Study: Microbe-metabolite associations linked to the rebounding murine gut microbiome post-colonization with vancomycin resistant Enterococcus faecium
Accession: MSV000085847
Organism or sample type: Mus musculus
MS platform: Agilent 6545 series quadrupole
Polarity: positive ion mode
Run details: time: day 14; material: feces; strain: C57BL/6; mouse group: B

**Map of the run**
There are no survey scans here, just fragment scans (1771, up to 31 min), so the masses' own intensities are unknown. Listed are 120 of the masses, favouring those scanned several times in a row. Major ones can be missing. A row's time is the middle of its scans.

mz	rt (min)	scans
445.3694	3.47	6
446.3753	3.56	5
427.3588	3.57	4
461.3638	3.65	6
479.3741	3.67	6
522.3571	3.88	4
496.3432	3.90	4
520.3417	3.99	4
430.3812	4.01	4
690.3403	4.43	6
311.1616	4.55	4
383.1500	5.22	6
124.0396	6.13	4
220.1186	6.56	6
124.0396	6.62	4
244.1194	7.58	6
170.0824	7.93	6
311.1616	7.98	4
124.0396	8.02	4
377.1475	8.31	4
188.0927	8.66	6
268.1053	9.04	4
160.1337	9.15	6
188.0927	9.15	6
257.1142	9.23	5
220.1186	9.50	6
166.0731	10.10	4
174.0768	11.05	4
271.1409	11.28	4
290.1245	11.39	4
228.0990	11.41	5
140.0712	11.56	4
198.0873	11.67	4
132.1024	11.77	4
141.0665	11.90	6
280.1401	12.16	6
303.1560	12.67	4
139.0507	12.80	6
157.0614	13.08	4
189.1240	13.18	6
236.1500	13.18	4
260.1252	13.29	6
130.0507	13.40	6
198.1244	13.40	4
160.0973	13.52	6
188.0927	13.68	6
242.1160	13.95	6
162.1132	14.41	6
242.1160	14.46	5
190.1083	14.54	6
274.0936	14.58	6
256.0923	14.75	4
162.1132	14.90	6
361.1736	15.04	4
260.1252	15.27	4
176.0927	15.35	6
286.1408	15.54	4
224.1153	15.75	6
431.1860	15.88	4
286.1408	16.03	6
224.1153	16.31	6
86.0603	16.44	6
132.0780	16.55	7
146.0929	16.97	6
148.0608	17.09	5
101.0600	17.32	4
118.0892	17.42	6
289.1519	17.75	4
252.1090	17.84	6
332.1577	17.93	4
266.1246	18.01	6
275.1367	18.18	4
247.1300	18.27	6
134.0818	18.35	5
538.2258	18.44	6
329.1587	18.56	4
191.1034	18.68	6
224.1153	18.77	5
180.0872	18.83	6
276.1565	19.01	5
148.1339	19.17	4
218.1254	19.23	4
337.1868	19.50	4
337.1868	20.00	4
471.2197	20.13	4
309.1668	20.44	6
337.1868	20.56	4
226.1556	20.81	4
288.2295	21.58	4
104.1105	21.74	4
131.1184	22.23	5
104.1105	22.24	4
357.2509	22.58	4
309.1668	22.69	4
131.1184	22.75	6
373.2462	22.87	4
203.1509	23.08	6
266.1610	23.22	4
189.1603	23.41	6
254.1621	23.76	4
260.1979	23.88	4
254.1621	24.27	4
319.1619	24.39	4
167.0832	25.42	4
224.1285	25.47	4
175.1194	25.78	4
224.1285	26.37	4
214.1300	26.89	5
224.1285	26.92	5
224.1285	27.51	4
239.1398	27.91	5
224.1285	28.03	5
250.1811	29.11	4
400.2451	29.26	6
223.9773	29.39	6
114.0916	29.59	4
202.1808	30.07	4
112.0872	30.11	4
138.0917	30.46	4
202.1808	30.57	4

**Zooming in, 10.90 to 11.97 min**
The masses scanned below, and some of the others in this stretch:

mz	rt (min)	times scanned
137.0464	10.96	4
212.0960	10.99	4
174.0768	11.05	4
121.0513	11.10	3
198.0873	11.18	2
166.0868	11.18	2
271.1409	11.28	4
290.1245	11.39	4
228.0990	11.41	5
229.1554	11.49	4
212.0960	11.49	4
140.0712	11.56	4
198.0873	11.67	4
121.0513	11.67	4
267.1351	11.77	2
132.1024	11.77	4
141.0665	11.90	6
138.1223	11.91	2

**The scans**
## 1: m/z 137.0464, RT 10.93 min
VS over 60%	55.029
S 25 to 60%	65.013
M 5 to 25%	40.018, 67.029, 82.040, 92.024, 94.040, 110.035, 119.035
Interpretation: C5H4N4O, seen as [M+H]+. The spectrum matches Hypoxanthine, Oc1ncnc2[nH]cnc12 (MSI level 2). Class: Imidazopyrimidines.

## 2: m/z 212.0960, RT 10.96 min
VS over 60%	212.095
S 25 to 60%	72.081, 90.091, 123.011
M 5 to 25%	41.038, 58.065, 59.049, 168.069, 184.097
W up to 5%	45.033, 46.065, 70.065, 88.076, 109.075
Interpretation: Composition C7H18NO4S+; not identified further. Class: Organic sulfonic acids and derivatives.

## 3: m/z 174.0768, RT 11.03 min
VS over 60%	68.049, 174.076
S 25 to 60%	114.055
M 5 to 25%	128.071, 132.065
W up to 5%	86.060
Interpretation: Composition C7H12NO4+; not identified further. Class: Carboxylic acids and derivatives.

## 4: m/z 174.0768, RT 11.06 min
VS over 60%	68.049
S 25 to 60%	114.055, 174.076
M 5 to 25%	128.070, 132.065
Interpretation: Composition C7H12NO4+; not identified further. Class: Carboxylic acids and derivatives.

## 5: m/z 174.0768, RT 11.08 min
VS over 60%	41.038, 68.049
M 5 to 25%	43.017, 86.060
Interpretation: Composition C7H12NO4+; not identified further. Class: Carboxylic acids and derivatives.

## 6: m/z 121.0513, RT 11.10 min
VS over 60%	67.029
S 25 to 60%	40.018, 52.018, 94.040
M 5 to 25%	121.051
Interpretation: Putatively Purine (C5H4N4, [M+H]+): c12ncncc1nc[nH]2. Class: Imidazopyrimidines.

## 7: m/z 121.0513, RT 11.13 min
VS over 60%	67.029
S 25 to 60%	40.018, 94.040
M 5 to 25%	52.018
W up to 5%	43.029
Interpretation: Level 2: Purine | C5H4N4 | [M+H]+ | c1ncc2nc[nH]c2n1. Class: Imidazopyrimidines.

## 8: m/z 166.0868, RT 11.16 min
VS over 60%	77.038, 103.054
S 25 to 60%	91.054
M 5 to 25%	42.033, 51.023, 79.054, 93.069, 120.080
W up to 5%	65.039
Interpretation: Level 2: Phenylalanine | C9H11NO2 | [M+H]+ | NC(Cc1ccccc1)C(=O)O. Class: Organic acids and derivatives / Carboxylic acids and derivatives.

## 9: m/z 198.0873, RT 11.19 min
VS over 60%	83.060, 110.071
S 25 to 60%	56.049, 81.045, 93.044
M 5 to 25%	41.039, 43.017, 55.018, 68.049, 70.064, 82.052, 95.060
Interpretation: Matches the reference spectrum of N-Acetylhistidine. Formula C8H11N3O3, ion [M+H]+, structure CC(=O)NC(Cc1c[nH]cn1)C(=O)O. A positional isomer or stereoisomer could give the same spectrum. Class: Carboxylic acids and derivatives.

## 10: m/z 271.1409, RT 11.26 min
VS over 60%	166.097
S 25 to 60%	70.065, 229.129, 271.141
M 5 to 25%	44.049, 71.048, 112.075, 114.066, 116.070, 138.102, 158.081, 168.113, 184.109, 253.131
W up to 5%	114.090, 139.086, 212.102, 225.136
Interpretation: Ion C11H19N4O4+, likely [M+H]+ of C11H18N4O4; structure open. Class: Carboxylic acids and derivatives.
Possible structures for C11H18N4O4 [M+H]+ (probability): CC(=O)NC(CCCN=C1NC(=O)C(C)N1)C(=O)O (in silico), p=20%; none of these, p=80%

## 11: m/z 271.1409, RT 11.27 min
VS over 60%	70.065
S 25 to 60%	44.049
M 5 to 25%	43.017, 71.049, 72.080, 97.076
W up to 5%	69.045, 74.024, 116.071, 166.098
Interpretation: Ion C11H19N4O4+, likely [M+H]+ of C11H18N4O4; structure open. Class: Carboxylic acids and derivatives.
Possible structures for C11H18N4O4 [M+H]+ (probability): CC(=O)NC(CCCN=C1NC(=O)C(C)N1)C(=O)O (in silico), p=22%; none of these, p=78%

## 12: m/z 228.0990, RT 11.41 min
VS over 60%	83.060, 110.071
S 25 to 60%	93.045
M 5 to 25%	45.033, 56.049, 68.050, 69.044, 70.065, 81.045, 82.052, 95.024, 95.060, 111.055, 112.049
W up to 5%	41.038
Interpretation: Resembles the [M+H]+ spectrum of Carnosine (NCCC(O)=NC(Cc1cnc[nH]1)C(=O)O, m/z 227.1139); the precursor differs by +O -HN. Formula C9H13N3O4, [M+H]+. Reads as NH replaced by O (such as amide to acid). Treat the relationship as a lead only.

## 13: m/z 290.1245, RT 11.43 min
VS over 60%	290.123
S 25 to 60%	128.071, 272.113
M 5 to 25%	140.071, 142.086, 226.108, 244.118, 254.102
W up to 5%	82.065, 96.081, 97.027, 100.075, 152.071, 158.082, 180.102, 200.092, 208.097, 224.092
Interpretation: Composition C12H20NO7+; not identified further.

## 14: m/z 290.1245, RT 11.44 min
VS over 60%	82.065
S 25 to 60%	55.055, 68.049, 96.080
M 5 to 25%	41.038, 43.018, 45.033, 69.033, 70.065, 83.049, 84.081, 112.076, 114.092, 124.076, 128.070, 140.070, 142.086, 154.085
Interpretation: Composition C12H20NO7+; not identified further.

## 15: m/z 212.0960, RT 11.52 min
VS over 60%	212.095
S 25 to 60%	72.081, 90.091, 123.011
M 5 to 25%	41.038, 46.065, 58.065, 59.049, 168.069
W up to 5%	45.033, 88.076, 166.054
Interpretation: Composition C7H18NO4S+; not identified further. Class: Organic sulfonic acids and derivatives.

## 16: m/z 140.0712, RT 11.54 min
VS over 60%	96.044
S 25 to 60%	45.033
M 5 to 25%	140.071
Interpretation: Composition C7H10NO2+; not identified further.

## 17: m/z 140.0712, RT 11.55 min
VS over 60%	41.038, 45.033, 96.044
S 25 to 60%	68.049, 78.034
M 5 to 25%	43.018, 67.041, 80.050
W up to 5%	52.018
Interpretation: Composition C7H10NO2+; not identified further.
Possible structures for C7H10NO2 [M]+ (probability): 1-(2-hydroxyethyl)pyridin-1-ium-3-ol, OCC[n+]1cccc(O)c1, p=18%; none of these, p=82%

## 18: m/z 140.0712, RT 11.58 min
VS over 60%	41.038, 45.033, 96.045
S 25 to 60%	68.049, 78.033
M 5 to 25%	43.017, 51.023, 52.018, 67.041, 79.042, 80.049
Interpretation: Composition C7H10NO2+; not identified further.
Possible structures for C7H10NO2 [M]+ (probability): 1-(2-hydroxyethyl)pyridin-1-ium-3-ol, OCC[n+]1cccc(O)c1, p=18%; none of these, p=82%

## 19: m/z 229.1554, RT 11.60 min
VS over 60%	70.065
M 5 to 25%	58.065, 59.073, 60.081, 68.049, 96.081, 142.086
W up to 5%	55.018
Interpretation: Composition C11H21N2O3+; not identified further. Class: Carboxylic acids and derivatives.

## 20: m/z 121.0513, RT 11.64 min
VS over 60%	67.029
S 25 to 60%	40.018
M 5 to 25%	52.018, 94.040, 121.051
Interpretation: Level 2: Purine | C5H4N4 | [M+H]+ | c1ncc2nc[nH]c2n1. Compound class: Imidazopyrimidines.

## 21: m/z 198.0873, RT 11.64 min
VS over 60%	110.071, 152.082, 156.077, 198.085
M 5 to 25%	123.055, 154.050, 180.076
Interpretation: Putatively N-Acetylhistidine (C8H11N3O3, [M+H]+): OC(=O)C(Cc1c[nH]cn1)NC(C)=O. Belongs to Carboxylic acids and derivatives.

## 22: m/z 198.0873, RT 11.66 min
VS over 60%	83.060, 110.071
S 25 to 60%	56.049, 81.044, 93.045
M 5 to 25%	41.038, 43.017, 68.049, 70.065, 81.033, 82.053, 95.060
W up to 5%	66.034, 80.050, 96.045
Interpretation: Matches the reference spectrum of N-Acetylhistidine. Formula C8H11N3O3, ion [M+H]+, structure CC(=O)NC(Cc1c[nH]cn1)C(=O)O. Class: Organic acids and derivatives / Carboxylic acids and derivatives.

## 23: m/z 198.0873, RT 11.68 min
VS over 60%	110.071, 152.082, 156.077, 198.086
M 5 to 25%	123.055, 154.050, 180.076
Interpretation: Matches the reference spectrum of N-Acetylhistidine. Formula C8H11N3O3, ion [M+H]+, structure CC(=O)NC(Cc1c[nH]cn1)C(=O)O. Regioisomers cannot be ruled out by MS2. (Carboxylic acids and derivatives)

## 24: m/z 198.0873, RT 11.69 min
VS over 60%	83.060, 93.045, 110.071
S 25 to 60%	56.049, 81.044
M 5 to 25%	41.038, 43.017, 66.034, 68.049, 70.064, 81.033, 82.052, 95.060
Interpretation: Neutral formula C8H11N3O3 ([M+H]+); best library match N-Acetylhistidine, SMILES CC(=O)NC(Cc1c[nH]cn1)C(=O)O. No standard was run, so an isomer is possible. (Organic acids and derivatives / Carboxylic acids and derivatives)

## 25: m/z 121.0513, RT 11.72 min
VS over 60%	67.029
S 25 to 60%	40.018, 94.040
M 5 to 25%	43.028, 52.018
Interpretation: Putatively Purine (C5H4N4, [M+H]+): c1ncc2nc[nH]c2n1. (Organoheterocyclic compounds > Imidazopyrimidines)

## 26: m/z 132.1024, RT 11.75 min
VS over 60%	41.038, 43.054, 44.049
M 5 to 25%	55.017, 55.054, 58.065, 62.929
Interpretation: Formula C6H13NO2, ion [M+H]+. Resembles Leucine (CC(C)CC(N)C(=O)O) but not peak for peak; possibly an isomer. The spectrum does not separate it from Norleucine (CCCCC(N)C(=O)O). Compound class: Organic acids and derivatives > Carboxylic acids and derivatives.

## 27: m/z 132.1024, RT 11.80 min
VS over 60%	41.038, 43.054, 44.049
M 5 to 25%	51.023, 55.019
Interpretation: C6H13NO2, [M+H]+: Leucine or an isomer (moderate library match). CC(C)CC(N)C(=O)O The spectrum does not separate it from Norleucine (CCCCC(N)C(=O)O). Compound class: Organic acids and derivatives / Carboxylic acids and derivatives.

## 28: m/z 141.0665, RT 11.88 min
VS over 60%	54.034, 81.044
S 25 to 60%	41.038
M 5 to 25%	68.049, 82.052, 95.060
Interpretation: Ion C6H9N2O2+, likely [M+H]+ of C6H8N2O2; structure open.
Possible structures for C6H8N2O2 [M+H]+ (probability): imidazole propionate, O=C(O)CCc1c[nH]cn1, p=39%; O=C(O)CC1C=CNC=N1 (in silico), p=5%; 2-(1,2-dihydropyrazin-2-yl)acetic acid, O=C(O)CC1C=NC=CN1, p=4%; none of these, p=52%

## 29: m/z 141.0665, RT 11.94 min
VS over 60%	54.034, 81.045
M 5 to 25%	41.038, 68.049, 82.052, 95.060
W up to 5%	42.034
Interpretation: Ion C6H9N2O2+, likely [M+H]+ of C6H8N2O2; structure open.
Possible structures for C6H8N2O2 [M+H]+ (probability): imidazole propionate, O=C(O)CCc1c[nH]cn1, p=39%; O=C(O)CC1C=CNC=N1 (in silico), p=5%; 2-(1,2-dihydropyrazin-2-yl)acetic acid, O=C(O)CC1C=NC=CN1, p=4%; none of these, p=52%

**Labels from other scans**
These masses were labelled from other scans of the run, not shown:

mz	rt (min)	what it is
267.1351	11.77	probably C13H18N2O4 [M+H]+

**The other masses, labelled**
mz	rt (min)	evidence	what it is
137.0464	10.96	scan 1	putatively Hypoxanthine, C5H4N4O [M+H]+
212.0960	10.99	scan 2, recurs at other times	C7H18NO4S+ (perhaps background, or a peak's tail)
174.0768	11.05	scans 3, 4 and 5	C7H12NO4+
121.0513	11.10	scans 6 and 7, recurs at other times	putatively Purine, C5H4N4 [M+H]+ (perhaps background, or a peak's tail)
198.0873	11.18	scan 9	putatively N-Acetylhistidine, C8H11N3O3 [M+H]+
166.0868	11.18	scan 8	putatively Phenylalanine, C9H11NO2 [M+H]+
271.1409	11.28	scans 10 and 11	probably C11H18N4O4 [M+H]+
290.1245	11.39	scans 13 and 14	C12H20NO7+
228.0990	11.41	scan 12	probably C9H13N3O4 [M+H]+
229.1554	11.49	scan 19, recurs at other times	C11H21N2O3+ (perhaps background, or a peak's tail)
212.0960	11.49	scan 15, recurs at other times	C7H18NO4S+ (perhaps background, or a peak's tail)
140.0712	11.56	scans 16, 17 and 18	C7H10NO2+
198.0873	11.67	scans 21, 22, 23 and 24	putatively N-Acetylhistidine, C8H11N3O3 [M+H]+
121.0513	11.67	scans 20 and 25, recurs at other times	putatively Purine, C5H4N4 [M+H]+ (perhaps background, or a peak's tail)
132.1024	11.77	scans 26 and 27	tentatively Leucine or an isomer, C6H13NO2 [M+H]+
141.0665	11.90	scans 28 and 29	probably C6H8N2O2 [M+H]+
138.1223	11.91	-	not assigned